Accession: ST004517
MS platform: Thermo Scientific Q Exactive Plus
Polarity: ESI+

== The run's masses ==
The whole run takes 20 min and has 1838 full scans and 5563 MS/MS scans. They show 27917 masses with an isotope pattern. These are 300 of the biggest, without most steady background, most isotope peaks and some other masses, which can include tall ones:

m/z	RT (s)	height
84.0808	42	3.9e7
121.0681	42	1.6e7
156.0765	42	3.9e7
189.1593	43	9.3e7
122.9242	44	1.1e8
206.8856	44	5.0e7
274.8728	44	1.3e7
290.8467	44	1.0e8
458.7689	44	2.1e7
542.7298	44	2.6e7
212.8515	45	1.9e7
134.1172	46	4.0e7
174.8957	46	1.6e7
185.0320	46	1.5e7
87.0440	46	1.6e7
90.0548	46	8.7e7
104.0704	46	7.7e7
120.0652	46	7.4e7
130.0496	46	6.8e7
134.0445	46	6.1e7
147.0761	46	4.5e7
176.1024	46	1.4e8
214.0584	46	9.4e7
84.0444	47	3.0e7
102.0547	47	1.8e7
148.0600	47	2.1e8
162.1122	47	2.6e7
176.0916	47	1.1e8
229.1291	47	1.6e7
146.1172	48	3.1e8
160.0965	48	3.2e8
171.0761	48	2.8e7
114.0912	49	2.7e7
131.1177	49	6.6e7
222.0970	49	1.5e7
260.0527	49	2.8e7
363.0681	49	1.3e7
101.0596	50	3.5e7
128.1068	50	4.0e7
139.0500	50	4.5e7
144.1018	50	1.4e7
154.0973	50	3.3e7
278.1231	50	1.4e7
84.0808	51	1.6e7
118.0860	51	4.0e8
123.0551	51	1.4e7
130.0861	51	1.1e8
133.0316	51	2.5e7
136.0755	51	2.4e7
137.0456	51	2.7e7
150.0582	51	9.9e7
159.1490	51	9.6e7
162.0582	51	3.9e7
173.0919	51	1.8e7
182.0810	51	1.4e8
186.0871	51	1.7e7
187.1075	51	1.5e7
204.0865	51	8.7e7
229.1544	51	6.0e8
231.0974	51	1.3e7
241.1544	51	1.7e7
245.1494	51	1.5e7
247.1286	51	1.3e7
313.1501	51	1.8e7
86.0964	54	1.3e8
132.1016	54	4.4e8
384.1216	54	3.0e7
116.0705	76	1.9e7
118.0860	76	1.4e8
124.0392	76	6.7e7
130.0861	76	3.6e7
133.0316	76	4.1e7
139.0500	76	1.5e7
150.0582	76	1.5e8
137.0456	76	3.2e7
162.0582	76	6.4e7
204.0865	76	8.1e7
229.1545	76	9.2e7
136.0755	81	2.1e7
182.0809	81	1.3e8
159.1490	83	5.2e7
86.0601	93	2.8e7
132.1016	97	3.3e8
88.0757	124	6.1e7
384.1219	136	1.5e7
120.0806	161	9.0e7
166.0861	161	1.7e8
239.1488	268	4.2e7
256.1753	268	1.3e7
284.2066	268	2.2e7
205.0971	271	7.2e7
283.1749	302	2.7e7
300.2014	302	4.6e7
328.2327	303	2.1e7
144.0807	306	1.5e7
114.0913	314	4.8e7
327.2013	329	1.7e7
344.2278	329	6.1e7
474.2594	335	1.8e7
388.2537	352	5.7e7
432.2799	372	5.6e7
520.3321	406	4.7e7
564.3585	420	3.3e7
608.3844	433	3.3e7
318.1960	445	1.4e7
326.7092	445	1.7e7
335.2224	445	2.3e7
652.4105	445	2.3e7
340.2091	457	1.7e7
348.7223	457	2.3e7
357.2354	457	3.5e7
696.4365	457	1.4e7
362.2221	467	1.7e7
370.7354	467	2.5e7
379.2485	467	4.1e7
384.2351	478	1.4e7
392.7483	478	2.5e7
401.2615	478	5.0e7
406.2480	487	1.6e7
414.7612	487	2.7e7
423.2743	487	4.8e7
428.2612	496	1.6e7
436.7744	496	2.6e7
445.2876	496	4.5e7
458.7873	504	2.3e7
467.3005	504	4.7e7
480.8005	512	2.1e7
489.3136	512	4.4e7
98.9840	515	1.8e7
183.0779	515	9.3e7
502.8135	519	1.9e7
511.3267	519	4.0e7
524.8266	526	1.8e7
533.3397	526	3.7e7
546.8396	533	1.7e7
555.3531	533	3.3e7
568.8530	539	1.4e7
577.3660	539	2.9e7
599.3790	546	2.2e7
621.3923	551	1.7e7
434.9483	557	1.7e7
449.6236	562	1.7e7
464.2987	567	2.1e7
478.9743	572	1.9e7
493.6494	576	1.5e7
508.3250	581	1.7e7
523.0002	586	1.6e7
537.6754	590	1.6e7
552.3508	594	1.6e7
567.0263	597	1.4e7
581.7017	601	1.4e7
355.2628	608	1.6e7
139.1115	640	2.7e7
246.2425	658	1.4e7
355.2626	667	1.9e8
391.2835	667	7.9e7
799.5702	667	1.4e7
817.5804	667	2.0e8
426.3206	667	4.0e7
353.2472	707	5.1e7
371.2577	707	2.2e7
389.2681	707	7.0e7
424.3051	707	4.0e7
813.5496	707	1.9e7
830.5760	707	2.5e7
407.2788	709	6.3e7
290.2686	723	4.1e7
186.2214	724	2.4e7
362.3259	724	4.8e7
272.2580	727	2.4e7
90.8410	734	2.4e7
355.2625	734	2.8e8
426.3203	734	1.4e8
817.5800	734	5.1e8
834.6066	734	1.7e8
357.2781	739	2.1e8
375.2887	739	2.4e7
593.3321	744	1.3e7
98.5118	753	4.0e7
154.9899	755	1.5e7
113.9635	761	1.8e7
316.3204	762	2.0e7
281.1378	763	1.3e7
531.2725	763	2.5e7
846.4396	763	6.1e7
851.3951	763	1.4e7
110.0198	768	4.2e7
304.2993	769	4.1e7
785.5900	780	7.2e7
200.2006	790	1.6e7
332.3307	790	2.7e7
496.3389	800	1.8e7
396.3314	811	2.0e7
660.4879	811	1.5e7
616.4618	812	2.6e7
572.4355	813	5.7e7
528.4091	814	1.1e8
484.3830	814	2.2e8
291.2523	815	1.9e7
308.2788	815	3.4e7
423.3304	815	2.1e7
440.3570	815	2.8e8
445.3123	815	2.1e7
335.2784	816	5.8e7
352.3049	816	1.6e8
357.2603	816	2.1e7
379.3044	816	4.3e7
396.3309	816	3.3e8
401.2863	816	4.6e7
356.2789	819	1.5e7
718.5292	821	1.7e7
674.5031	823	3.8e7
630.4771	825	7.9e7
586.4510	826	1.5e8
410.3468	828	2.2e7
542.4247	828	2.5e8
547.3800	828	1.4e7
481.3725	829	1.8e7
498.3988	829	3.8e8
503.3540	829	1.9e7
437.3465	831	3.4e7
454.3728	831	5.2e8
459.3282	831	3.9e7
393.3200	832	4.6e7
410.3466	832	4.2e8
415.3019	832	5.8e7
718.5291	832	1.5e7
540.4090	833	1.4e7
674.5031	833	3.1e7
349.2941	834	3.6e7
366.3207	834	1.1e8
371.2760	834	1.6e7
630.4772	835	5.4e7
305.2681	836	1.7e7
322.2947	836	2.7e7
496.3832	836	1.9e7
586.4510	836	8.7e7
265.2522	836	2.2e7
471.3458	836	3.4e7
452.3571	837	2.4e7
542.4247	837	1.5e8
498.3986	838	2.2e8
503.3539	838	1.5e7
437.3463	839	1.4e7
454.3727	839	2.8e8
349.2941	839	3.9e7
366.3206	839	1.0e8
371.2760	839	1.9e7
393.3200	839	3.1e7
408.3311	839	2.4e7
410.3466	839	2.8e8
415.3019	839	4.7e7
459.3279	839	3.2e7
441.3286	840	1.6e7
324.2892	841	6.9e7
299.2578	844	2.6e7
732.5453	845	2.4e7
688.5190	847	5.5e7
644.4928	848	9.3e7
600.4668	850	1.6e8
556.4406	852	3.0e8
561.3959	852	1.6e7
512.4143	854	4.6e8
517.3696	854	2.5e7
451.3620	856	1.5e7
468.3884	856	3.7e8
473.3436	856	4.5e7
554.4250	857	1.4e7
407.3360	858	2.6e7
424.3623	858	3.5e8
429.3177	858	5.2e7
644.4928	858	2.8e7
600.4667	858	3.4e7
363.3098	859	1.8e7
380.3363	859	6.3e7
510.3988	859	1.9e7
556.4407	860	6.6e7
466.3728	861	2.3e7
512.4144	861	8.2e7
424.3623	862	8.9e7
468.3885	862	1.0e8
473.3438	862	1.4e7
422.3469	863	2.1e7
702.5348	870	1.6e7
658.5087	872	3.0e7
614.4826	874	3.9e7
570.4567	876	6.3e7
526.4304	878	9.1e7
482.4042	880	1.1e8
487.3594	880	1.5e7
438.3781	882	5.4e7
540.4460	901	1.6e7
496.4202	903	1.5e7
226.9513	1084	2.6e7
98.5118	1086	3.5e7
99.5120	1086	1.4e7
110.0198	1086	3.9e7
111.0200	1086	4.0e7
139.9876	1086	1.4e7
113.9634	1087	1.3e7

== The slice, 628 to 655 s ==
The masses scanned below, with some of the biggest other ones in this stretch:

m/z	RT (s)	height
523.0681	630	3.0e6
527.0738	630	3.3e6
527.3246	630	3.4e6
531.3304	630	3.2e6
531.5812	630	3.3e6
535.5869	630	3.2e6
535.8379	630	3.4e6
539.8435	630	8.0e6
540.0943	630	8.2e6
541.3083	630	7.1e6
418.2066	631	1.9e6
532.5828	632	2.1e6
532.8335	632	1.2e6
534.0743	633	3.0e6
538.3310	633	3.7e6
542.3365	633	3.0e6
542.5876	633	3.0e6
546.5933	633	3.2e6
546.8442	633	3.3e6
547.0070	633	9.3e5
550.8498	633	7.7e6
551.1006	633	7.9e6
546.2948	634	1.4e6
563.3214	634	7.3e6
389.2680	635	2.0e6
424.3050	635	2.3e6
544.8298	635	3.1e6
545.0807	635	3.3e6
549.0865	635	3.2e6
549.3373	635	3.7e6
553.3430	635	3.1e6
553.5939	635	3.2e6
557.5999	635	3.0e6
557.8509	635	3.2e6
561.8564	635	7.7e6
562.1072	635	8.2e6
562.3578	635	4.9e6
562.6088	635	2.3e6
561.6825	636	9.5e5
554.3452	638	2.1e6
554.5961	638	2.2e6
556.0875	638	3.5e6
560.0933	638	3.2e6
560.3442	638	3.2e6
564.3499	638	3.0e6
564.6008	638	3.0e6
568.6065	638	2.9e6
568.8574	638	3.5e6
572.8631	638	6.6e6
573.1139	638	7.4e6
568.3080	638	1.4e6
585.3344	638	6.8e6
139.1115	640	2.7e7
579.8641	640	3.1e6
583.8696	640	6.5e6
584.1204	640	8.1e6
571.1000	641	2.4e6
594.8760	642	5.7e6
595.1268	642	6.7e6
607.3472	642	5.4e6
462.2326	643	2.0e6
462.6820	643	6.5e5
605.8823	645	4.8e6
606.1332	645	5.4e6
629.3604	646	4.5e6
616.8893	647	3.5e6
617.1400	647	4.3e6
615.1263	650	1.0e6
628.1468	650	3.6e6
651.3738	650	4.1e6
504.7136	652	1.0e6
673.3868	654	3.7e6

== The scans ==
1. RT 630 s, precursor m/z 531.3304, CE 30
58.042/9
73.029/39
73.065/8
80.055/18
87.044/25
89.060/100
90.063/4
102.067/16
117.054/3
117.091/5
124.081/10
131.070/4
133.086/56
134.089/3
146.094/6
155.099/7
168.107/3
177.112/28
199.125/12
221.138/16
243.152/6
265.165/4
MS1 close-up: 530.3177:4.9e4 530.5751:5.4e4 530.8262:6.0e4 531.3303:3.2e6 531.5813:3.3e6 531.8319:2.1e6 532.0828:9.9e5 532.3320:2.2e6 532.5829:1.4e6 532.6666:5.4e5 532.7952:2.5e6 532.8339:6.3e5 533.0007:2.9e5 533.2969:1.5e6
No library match. No confident formula. Fragments with one fitting formula: 133.086 C6H13O3+, 89.060 C4H9O2+, 87.044 C4H7O2+, 73.065 C4H9O+, 73.029 C3H5O2+. Commonly read as 133.086 (polyethylene glycol unit), 89.060 (polyethylene glycol unit), though other structures fit. The spectrum may be mixed.

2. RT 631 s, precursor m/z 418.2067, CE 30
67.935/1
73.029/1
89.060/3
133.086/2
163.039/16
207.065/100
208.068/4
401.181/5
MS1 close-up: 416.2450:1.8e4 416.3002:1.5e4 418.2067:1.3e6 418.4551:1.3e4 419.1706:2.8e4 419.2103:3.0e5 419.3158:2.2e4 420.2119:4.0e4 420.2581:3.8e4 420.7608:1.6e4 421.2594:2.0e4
Level 4: C19H28O9 | [M+NH4]+.
Assigned peaks:
163.039: C9H7O3+
207.065: C11H11O4+
401.181: C19H29O9+ (NH3 lost)

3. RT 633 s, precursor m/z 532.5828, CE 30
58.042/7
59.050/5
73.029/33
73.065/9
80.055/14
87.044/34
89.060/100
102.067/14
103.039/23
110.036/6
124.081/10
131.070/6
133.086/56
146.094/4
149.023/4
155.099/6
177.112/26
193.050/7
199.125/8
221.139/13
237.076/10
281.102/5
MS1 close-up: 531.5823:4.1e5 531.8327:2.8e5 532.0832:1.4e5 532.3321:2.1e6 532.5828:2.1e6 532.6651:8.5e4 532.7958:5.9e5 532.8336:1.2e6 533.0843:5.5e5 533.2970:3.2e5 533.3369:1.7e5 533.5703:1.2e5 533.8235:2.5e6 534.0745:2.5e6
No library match. No confident formula. Fragments with one fitting formula: 133.086 C6H13O3+, 131.070 C6H11O3+, 103.039 C4H7O3+, 89.060 C4H9O2+, 87.044 C4H7O2+, 73.065 C4H9O+, 73.029 C3H5O2+. Commonly read as 133.086 (polyethylene glycol unit), 89.060 (polyethylene glycol unit), though other structures fit. The spectrum may be mixed.

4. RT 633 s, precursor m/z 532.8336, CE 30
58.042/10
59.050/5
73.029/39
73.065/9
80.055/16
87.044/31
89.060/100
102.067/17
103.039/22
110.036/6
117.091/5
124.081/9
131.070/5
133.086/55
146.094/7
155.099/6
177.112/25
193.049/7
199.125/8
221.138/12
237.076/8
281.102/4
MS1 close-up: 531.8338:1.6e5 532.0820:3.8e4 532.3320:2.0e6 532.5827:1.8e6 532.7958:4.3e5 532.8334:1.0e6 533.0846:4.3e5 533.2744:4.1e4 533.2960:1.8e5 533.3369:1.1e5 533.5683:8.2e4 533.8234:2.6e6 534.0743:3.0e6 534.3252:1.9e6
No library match. No confident formula. Fragments with one fitting formula: 133.086 C6H13O3+, 131.070 C6H11O3+, 103.039 C4H7O3+, 89.060 C4H9O2+, 87.044 C4H7O2+, 73.065 C4H9O+, 73.029 C3H5O2+. Commonly read as 133.086 (polyethylene glycol unit), 89.060 (polyethylene glycol unit), though other structures fit. The spectrum may be mixed.

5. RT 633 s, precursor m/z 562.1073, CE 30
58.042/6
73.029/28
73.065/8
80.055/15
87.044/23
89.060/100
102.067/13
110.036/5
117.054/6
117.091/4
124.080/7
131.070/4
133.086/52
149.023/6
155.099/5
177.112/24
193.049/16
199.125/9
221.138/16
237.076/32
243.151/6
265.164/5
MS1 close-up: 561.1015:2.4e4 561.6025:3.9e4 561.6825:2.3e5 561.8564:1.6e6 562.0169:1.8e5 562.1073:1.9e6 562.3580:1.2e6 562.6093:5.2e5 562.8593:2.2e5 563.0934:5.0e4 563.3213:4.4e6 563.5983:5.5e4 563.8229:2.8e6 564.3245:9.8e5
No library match. No confident formula. Fragments with one fitting formula: 133.086 C6H13O3+, 117.054 C5H9O3+, 89.060 C4H9O2+, 87.044 C4H7O2+, 73.065 C4H9O+, 73.029 C3H5O2+. Commonly read as 133.086 (polyethylene glycol unit), 89.060 (polyethylene glycol unit), though other structures fit. The spectrum may be mixed.

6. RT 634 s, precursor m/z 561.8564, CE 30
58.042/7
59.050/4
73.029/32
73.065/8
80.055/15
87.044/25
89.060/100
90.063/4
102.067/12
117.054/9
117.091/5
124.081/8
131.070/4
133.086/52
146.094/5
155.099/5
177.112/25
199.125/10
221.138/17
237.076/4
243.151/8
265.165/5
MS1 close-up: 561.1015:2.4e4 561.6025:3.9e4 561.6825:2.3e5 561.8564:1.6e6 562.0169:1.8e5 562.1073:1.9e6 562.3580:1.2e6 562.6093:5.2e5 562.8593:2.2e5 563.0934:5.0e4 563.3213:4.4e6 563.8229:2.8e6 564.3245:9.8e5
Reads as multiply charged ion. This ion alone may not settle the call. Confidence 0.90. The spectrum may be mixed.

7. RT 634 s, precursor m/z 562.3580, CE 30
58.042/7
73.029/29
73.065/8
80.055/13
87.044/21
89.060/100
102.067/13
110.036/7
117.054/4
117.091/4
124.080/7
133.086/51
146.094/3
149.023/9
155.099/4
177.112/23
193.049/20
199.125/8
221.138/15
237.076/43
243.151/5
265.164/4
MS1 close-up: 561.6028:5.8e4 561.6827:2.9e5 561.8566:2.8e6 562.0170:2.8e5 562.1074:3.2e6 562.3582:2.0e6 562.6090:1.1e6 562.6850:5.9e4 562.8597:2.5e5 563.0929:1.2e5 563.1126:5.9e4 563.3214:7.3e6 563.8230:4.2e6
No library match. No confident formula. Fragments with one fitting formula: 133.086 C6H13O3+, 89.060 C4H9O2+, 87.044 C4H7O2+, 73.065 C4H9O+, 73.029 C3H5O2+. Commonly read as 133.086 (polyethylene glycol unit), 89.060 (polyethylene glycol unit), though other structures fit. The spectrum may be mixed.

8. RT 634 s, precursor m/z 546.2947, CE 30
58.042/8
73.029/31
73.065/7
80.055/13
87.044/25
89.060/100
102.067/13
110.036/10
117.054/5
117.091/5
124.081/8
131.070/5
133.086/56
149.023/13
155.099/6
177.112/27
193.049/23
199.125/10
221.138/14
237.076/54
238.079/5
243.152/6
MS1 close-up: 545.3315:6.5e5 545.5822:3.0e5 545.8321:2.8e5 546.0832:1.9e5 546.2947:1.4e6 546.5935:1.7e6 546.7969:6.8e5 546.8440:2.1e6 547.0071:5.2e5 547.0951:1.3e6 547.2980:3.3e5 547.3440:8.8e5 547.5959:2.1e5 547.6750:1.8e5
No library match. No confident formula. Fragments with one fitting formula: 133.086 C6H13O3+, 131.070 C6H11O3+, 117.054 C5H9O3+, 89.060 C4H9O2+, 87.044 C4H7O2+, 73.065 C4H9O+, 73.029 C3H5O2+. Commonly read as 133.086 (polyethylene glycol unit), 89.060 (polyethylene glycol unit), though other structures fit. The spectrum may be mixed.

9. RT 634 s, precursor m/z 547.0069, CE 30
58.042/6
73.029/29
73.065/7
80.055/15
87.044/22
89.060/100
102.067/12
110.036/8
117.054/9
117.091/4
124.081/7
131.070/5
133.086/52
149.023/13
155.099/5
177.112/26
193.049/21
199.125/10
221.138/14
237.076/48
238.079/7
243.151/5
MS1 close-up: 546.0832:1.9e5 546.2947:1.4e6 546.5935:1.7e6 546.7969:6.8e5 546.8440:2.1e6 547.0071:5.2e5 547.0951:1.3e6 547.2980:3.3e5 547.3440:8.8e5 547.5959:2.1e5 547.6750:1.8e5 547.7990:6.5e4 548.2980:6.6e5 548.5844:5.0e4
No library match. No confident formula. Fragments with one fitting formula: 133.086 C6H13O3+, 117.054 C5H9O3+, 89.060 C4H9O2+, 87.044 C4H7O2+, 73.065 C4H9O+, 73.029 C3H5O2+. Commonly read as 133.086 (polyethylene glycol unit), 89.060 (polyethylene glycol unit), though other structures fit. The spectrum may be mixed.

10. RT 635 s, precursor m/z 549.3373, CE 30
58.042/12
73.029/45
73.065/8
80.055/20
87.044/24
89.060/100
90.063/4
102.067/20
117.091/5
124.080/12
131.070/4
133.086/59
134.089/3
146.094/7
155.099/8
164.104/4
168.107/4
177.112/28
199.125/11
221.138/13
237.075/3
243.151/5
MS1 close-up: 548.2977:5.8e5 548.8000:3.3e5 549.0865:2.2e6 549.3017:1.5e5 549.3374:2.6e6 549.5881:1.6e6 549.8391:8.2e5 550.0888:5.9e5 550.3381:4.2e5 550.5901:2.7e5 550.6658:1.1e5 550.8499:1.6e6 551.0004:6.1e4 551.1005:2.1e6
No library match. No confident formula. Fragments with one fitting formula: 133.086 C6H13O3+, 89.060 C4H9O2+, 87.044 C4H7O2+, 73.065 C4H9O+, 73.029 C3H5O2+. Commonly read as 133.086 (polyethylene glycol unit), 89.060 (polyethylene glycol unit), though other structures fit. The spectrum may be mixed.

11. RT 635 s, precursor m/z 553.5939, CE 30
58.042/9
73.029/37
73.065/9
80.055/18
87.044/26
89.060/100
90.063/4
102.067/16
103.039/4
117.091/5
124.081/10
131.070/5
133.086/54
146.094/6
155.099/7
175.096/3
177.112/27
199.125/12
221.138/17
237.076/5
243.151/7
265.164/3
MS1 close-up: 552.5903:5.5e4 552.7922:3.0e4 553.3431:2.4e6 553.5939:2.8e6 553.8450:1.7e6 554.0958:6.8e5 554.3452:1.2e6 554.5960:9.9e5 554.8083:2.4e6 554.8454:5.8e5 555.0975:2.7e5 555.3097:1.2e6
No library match. No confident formula. Fragments with one fitting formula: 133.086 C6H13O3+, 89.060 C4H9O2+, 87.044 C4H7O2+, 73.065 C4H9O+, 73.029 C3H5O2+. Commonly read as 133.086 (polyethylene glycol unit), 89.060 (polyethylene glycol unit), though other structures fit. The spectrum may be mixed.

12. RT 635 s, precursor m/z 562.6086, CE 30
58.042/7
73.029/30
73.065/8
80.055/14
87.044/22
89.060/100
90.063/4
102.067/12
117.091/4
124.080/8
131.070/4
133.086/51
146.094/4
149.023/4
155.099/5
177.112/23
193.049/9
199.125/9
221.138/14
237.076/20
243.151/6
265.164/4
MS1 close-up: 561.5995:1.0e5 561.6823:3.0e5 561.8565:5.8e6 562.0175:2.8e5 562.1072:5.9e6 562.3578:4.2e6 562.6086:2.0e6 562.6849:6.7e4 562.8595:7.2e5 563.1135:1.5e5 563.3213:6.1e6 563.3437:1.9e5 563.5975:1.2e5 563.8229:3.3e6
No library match. No confident formula. Fragments with one fitting formula: 133.086 C6H13O3+, 89.060 C4H9O2+, 87.044 C4H7O2+, 73.065 C4H9O+, 73.029 C3H5O2+. Commonly read as 133.086 (polyethylene glycol unit), 89.060 (polyethylene glycol unit), though other structures fit. The spectrum may be mixed.

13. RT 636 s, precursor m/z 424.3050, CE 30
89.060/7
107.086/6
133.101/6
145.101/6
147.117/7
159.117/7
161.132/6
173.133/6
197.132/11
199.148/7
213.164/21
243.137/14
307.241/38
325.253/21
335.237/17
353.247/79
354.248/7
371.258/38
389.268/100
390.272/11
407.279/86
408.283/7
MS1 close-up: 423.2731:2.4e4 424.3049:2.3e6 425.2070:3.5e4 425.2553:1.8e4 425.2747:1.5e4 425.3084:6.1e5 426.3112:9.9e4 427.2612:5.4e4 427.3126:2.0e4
Tentatively 3-alpha-7-beta-12-keto, CC(CCC(=O)O)C1CCC2C3C(O)CC4CC(O)CCC4(C)C3CC(=O)C12C (C24H38O5, [M+NH4]+). Confidence 0.62. Class: Steroids and steroid derivatives.
Chance of each structure for C24H38O5 [M+NH4]+:
0.62 3-alpha-7-beta-12-keto, CC(CCC(=O)O)C1CCC2C3C(O)CC4CC(O)CCC4(C)C3CC(=O)C12C
0.38 other
Assigned peaks:
107.086: C8H11+
133.101: C10H13+
145.101: C11H13+
147.117: C11H15+
159.117: C12H15+
161.132: C12H17+
173.133: C13H17+
197.132: C15H17+
199.148: C15H19+
213.164: C16H21+
307.241: C23H31+
325.253: C23H33O+
335.237: C24H31O+
353.247: C24H33O2+
371.258: C24H35O3+ (2 H2O + NH3 lost)
389.268: C24H37O4+ (H2O + NH3 lost)
407.279: C24H39O5+ (NH3 lost)

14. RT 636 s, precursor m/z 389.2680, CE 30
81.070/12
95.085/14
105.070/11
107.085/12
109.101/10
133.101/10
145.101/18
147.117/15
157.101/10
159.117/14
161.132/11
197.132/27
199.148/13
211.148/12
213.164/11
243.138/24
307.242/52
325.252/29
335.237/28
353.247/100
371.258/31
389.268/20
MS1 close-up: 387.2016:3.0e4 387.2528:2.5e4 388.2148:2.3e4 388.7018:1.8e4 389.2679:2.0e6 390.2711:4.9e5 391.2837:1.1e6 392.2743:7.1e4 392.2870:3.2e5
Ion formula C24H37O4+; adduct and structure open. Confidence 0.98. Class: Steroids and steroid derivatives. This scan alone may not settle the call.
Assigned peaks:
81.070: C6H9+
95.085: C7H11+
105.070: C8H9+
107.085: C8H11+
109.101: C8H13+
133.101: C10H13+
145.101: C11H13+
147.117: C11H15+
157.101: C12H13+
159.117: C12H15+
161.132: C12H17+
197.132: C15H17+
199.148: C15H19+
211.148: C16H19+
213.164: C16H21+
243.138: C16H19O2+
307.242: C23H31+
325.252: C23H33O+ (CH2O2 + H2O lost)
335.237: C24H31O+ (3 H2O lost)
353.247: C24H33O2+ (2 H2O lost)
371.258: C24H35O3+ (H2O lost)
389.268: C24H37O4+ precursor

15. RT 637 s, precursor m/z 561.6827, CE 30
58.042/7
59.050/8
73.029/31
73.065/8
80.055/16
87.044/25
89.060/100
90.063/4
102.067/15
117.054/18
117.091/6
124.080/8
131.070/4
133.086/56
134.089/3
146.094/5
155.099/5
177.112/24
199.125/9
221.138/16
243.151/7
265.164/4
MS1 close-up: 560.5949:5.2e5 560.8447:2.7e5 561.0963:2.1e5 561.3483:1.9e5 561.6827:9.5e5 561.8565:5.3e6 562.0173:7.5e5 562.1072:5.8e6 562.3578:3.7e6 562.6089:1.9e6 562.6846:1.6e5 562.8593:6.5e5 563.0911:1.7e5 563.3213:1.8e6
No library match. No confident formula. Fragments with one fitting formula: 133.086 C6H13O3+, 117.091 C6H13O2+, 117.054 C5H9O3+, 89.060 C4H9O2+, 87.044 C4H7O2+, 73.065 C4H9O+, 73.029 C3H5O2+, 59.050 C3H7O+. Commonly read as 133.086 (polyethylene glycol unit), 89.060 (polyethylene glycol unit), though other structures fit. The spectrum may be mixed.

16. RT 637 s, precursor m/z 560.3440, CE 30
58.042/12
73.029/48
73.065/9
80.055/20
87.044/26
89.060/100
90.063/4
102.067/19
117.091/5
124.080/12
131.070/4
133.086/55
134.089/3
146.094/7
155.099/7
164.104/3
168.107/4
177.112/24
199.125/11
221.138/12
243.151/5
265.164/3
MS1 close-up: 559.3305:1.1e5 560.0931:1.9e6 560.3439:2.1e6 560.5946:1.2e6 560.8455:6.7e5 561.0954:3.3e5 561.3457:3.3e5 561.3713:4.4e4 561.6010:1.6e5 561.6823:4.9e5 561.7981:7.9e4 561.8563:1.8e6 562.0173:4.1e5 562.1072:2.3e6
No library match. Formula candidates: C27H51N3O7P+ 0.10. Fragments with one fitting formula: 133.086 C6H13O3+, 89.060 C4H9O2+, 87.044 C4H7O2+, 73.065 C4H9O+, 73.029 C3H5O2+. Commonly read as 133.086 (polyethylene glycol unit), 89.060 (polyethylene glycol unit), though other structures fit. The spectrum may be mixed.

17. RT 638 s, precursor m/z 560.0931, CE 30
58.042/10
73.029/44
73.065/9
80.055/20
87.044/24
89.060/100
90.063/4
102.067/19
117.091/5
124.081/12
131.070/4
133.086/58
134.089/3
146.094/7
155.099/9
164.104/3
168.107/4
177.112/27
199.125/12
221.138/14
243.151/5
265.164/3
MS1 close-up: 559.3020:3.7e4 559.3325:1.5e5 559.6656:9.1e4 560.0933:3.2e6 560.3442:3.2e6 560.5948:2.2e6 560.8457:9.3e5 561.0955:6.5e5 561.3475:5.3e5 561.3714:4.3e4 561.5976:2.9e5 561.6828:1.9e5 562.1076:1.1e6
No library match. No confident formula. Fragments with one fitting formula: 133.086 C6H13O3+, 89.060 C4H9O2+, 87.044 C4H7O2+, 73.065 C4H9O+, 73.029 C3H5O2+. Commonly read as 133.086 (polyethylene glycol unit), 89.060 (polyethylene glycol unit), though other structures fit. The spectrum may be mixed.

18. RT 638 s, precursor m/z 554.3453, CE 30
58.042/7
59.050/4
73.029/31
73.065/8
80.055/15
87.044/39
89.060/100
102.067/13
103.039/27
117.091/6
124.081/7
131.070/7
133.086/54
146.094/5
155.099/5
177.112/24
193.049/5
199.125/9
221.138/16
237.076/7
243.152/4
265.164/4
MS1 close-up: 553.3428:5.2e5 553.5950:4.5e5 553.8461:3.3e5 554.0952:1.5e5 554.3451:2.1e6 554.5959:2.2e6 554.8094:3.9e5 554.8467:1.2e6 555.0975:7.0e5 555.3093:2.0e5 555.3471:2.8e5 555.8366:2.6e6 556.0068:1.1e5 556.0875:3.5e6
Ion formula probably C26H53NO9P+. This spectrum alone may not be enough to confirm it. Confidence 0.53. The spectrum may be mixed.
Assigned peaks:
59.050: C3H7O+
73.029: C3H5O2+
73.065: C4H9O+
87.044: C4H7O2+
89.060: C4H9O2+
103.039: C4H7O3+
117.091: C6H13O2+
131.070: C6H11O3+
133.086: C6H13O3+
177.112: C8H17O4+
193.049: C10H9O4+
221.138: C10H21O5+
237.076: C12H13O5+

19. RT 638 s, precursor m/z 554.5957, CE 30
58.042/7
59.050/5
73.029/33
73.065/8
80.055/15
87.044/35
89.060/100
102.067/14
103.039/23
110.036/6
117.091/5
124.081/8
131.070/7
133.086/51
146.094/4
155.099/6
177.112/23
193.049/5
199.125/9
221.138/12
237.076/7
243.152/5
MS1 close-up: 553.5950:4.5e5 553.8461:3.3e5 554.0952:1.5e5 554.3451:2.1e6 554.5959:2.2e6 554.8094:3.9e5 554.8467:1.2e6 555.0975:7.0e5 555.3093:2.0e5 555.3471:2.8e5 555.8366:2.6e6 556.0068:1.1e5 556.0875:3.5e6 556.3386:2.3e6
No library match. No confident formula. Fragments with one fitting formula: 133.086 C6H13O3+, 131.070 C6H11O3+, 117.091 C6H13O2+, 103.039 C4H7O3+, 89.060 C4H9O2+, 87.044 C4H7O2+, 73.065 C4H9O+, 73.029 C3H5O2+. Commonly read as 133.086 (polyethylene glycol unit), 89.060 (polyethylene glycol unit), though other structures fit. The spectrum may be mixed.

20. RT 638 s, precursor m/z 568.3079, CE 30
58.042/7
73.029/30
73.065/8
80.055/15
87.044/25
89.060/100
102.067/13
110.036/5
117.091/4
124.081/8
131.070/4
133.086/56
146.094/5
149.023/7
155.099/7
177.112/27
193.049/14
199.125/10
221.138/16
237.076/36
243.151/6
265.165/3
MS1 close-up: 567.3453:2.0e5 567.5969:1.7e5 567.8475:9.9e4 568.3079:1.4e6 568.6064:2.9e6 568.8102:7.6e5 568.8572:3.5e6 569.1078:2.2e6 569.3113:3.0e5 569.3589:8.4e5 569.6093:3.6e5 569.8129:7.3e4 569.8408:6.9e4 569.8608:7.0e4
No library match. No confident formula. Fragments with one fitting formula: 133.086 C6H13O3+, 89.060 C4H9O2+, 87.044 C4H7O2+, 73.065 C4H9O+, 73.029 C3H5O2+. Commonly read as 133.086 (polyethylene glycol unit), 89.060 (polyethylene glycol unit), though other structures fit. The spectrum may be mixed.

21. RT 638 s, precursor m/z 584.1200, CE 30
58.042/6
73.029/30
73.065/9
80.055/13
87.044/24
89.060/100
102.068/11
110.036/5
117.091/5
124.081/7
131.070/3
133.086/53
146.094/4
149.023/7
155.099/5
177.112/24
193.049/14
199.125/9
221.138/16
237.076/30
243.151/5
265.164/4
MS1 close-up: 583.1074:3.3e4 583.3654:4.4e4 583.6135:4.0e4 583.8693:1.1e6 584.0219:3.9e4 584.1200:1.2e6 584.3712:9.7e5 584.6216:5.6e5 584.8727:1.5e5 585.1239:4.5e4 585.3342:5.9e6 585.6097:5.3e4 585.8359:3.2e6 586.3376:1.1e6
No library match. No confident formula. Fragments with one fitting formula: 133.086 C6H13O3+, 89.060 C4H9O2+, 87.044 C4H7O2+, 73.065 C4H9O+, 73.029 C3H5O2+. Commonly read as 133.086 (polyethylene glycol unit), 89.060 (polyethylene glycol unit), though other structures fit. The spectrum may be mixed.

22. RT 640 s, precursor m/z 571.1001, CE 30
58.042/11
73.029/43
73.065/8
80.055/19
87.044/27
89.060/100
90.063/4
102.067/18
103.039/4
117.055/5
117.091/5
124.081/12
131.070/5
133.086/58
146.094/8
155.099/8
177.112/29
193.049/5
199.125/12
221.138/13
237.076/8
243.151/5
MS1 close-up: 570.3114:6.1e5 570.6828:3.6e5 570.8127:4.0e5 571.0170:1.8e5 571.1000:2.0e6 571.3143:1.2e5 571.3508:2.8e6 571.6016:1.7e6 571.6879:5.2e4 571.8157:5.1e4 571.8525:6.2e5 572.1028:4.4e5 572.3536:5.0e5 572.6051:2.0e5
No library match. Formula candidates: C27H24O12P+ 0.19. Fragments with one fitting formula: 133.086 C6H13O3+, 89.060 C4H9O2+, 87.044 C4H7O2+, 73.065 C4H9O+, 73.029 C3H5O2+. Commonly read as 133.086 (polyethylene glycol unit), 89.060 (polyethylene glycol unit), though other structures fit. The spectrum may be mixed.

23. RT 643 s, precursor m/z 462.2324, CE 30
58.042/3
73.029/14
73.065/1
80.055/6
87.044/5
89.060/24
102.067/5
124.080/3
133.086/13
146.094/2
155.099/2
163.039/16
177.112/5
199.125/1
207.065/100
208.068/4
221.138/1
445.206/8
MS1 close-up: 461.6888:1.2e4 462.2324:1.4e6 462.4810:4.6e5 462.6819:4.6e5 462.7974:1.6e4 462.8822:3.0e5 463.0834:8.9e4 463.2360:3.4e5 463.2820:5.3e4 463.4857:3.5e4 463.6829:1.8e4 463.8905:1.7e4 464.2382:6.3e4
Likely formula C21H32O10 ([M+NH4]+, ion C21H36NO10+). Confidence 0.92.
Assigned peaks:
73.029: C3H5O2+
87.044: C4H7O2+
89.060: C4H9O2+
133.086: C6H13O3+
163.039: C9H7O3+
177.112: C8H17O4+
207.065: C11H11O4+
445.206: C21H33O10+ (NH3 lost)

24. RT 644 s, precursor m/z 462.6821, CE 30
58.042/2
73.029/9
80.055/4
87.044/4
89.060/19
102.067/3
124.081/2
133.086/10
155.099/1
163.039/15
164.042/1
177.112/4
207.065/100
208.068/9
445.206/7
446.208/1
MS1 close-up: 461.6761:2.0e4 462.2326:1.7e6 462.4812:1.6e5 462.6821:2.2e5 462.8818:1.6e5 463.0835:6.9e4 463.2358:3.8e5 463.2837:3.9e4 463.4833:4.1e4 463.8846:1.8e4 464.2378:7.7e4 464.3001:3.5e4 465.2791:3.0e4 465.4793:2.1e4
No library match. No confident formula. Fragments with one fitting formula: 133.086 C6H13O3+, 89.060 C4H9O2+, 73.029 C3H5O2+. Commonly read as 89.060 (polyethylene glycol unit), though other structures fit. The spectrum may be mixed.

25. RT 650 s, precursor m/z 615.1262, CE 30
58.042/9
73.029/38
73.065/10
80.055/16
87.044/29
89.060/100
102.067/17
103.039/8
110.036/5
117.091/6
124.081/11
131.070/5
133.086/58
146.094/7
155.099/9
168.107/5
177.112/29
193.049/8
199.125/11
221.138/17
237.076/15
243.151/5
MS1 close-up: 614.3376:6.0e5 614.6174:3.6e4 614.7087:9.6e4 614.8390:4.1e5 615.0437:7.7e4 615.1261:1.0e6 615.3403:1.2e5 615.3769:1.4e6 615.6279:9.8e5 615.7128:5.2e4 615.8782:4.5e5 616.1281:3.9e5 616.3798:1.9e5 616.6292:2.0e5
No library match. No confident formula. Fragments with one fitting formula: 133.086 C6H13O3+, 131.070 C6H11O3+, 117.091 C6H13O2+, 103.039 C4H7O3+, 89.060 C4H9O2+, 87.044 C4H7O2+, 73.065 C4H9O+, 73.029 C3H5O2+. Commonly read as 133.086 (polyethylene glycol unit), 89.060 (polyethylene glycol unit), though other structures fit. The spectrum may be mixed.

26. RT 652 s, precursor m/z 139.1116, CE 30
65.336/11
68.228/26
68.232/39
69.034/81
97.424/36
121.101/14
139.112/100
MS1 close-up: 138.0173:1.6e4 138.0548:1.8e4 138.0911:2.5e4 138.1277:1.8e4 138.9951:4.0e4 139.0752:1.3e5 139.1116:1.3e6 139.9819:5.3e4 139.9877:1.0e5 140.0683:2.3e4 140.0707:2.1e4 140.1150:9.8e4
Ion formula C9H15O+; adduct and structure open.

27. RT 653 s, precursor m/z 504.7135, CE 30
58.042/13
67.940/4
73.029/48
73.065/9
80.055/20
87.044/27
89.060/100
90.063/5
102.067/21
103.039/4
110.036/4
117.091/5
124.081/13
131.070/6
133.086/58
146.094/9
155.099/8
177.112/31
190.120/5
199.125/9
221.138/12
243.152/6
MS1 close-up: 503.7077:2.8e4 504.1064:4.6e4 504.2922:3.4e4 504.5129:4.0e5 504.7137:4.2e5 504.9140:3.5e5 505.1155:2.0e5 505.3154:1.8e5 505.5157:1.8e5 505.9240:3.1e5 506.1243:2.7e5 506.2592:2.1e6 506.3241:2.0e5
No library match. No confident formula. Fragments with one fitting formula: 133.086 C6H13O3+, 131.070 C6H11O3+, 89.060 C4H9O2+, 87.044 C4H7O2+, 73.065 C4H9O+, 73.029 C3H5O2+. Commonly read as 133.086 (polyethylene glycol unit), 89.060 (polyethylene glycol unit), though other structures fit. The spectrum may be mixed.

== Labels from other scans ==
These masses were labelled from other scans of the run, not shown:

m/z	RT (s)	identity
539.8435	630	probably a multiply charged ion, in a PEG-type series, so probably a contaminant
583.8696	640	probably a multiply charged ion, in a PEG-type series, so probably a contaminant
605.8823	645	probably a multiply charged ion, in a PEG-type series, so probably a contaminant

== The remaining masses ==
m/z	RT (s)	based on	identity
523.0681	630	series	probably an ethoxylated polymer, one of a series with steps of C2H4O
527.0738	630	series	probably an ethoxylated polymer, one of a series with steps of C2H4O
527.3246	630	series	probably an ethoxylated polymer, one of a series with steps of C2H4O
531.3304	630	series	probably an ethoxylated polymer, one of a series with steps of C2H4O
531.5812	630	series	probably an ethoxylated polymer, one of a series with steps of C2H4O
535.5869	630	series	probably an ethoxylated polymer, one of a series with steps of C2H4O
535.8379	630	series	probably an ethoxylated polymer, one of a series with steps of C2H4O
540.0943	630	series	probably an ethoxylated polymer, one of a series with steps of C2H4O
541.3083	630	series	probably an ethoxylated polymer, one of a series with steps of C2H4O
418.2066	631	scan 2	probably C19H28O9 [M+NH4]+
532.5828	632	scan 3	unknown
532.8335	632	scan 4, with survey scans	probably an isotope peak of 532.3320
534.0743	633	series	probably an ethoxylated polymer, one of a series with steps of C2H4O
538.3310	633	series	probably an ethoxylated polymer, one of a series with steps of C2H4O
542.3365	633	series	probably an ethoxylated polymer, one of a series with steps of C2H4O
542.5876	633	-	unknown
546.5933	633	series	probably an ethoxylated polymer, one of a series with steps of C2H4O
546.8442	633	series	probably an ethoxylated polymer, one of a series with steps of C2H4O
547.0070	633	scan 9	unknown
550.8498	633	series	probably an ethoxylated polymer, one of a series with steps of C2H4O
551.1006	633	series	probably an ethoxylated polymer, one of a series with steps of C2H4O
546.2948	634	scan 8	unknown
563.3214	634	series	probably an ethoxylated polymer, one of a series with steps of C2H4O
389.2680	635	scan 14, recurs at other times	probably C24H37O4+ (perhaps background, or a peak's tail)
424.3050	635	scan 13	tentatively 3-alpha-7-beta-12-keto, C24H38O5 [M+NH4]+
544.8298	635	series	probably an ethoxylated polymer, one of a series with steps of C2H4O
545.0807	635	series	probably an ethoxylated polymer, one of a series with steps of C2H4O
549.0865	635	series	probably an ethoxylated polymer, one of a series with steps of C2H4O
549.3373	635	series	probably an ethoxylated polymer, one of a series with steps of C2H4O
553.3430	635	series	probably an ethoxylated polymer, one of a series with steps of C2H4O
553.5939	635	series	probably an ethoxylated polymer, one of a series with steps of C2H4O
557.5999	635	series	probably an ethoxylated polymer, one of a series with steps of C2H4O
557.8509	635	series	probably an ethoxylated polymer, one of a series with steps of C2H4O
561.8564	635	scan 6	probably a multiply charged ion, in a PEG-type series, so probably a contaminant
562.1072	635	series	probably an ethoxylated polymer, one of a series with steps of C2H4O
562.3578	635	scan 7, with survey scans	probably an isotope peak of 561.8564
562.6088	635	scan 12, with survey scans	probably an isotope peak of 562.1072
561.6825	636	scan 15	unknown
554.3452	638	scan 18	tentatively C26H53NO9P+ (the spectrum may be mixed)
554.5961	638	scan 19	unknown
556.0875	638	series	probably an ethoxylated polymer, one of a series with steps of C2H4O
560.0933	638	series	probably an ethoxylated polymer, one of a series with steps of C2H4O
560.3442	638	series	probably an ethoxylated polymer, one of a series with steps of C2H4O
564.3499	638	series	probably an ethoxylated polymer, one of a series with steps of C2H4O
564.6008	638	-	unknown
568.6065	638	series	probably an ethoxylated polymer, one of a series with steps of C2H4O
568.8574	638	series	probably an ethoxylated polymer, one of a series with steps of C2H4O
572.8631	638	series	probably an ethoxylated polymer, one of a series with steps of C2H4O
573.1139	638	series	probably an ethoxylated polymer, one of a series with steps of C2H4O
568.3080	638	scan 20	unknown
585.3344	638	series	probably an ethoxylated polymer, one of a series with steps of C2H4O
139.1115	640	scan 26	probably C9H15O+
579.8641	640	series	probably an ethoxylated polymer, one of a series with steps of C2H4O
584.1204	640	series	probably an ethoxylated polymer, one of a series with steps of C2H4O
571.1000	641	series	probably an ethoxylated polymer, one of a series with steps of C2H4O
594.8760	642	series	probably an ethoxylated polymer, one of a series with steps of C2H4O
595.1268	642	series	probably an ethoxylated polymer, one of a series with steps of C2H4O
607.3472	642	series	probably an ethoxylated polymer, one of a series with steps of C2H4O
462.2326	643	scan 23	probably C21H32O10 [M+NH4]+
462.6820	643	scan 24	unknown
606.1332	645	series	probably an ethoxylated polymer, one of a series with steps of C2H4O
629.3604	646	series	probably an ethoxylated polymer, one of a series with steps of C2H4O
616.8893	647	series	probably an ethoxylated polymer, one of a series with steps of C2H4O
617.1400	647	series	probably an ethoxylated polymer, one of a series with steps of C2H4O
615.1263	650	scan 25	unknown
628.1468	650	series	probably an ethoxylated polymer, one of a series with steps of C2H4O
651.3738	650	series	probably an ethoxylated polymer, one of a series with steps of C2H4O
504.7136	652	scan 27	unknown
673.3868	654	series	probably an ethoxylated polymer, one of a series with steps of C2H4O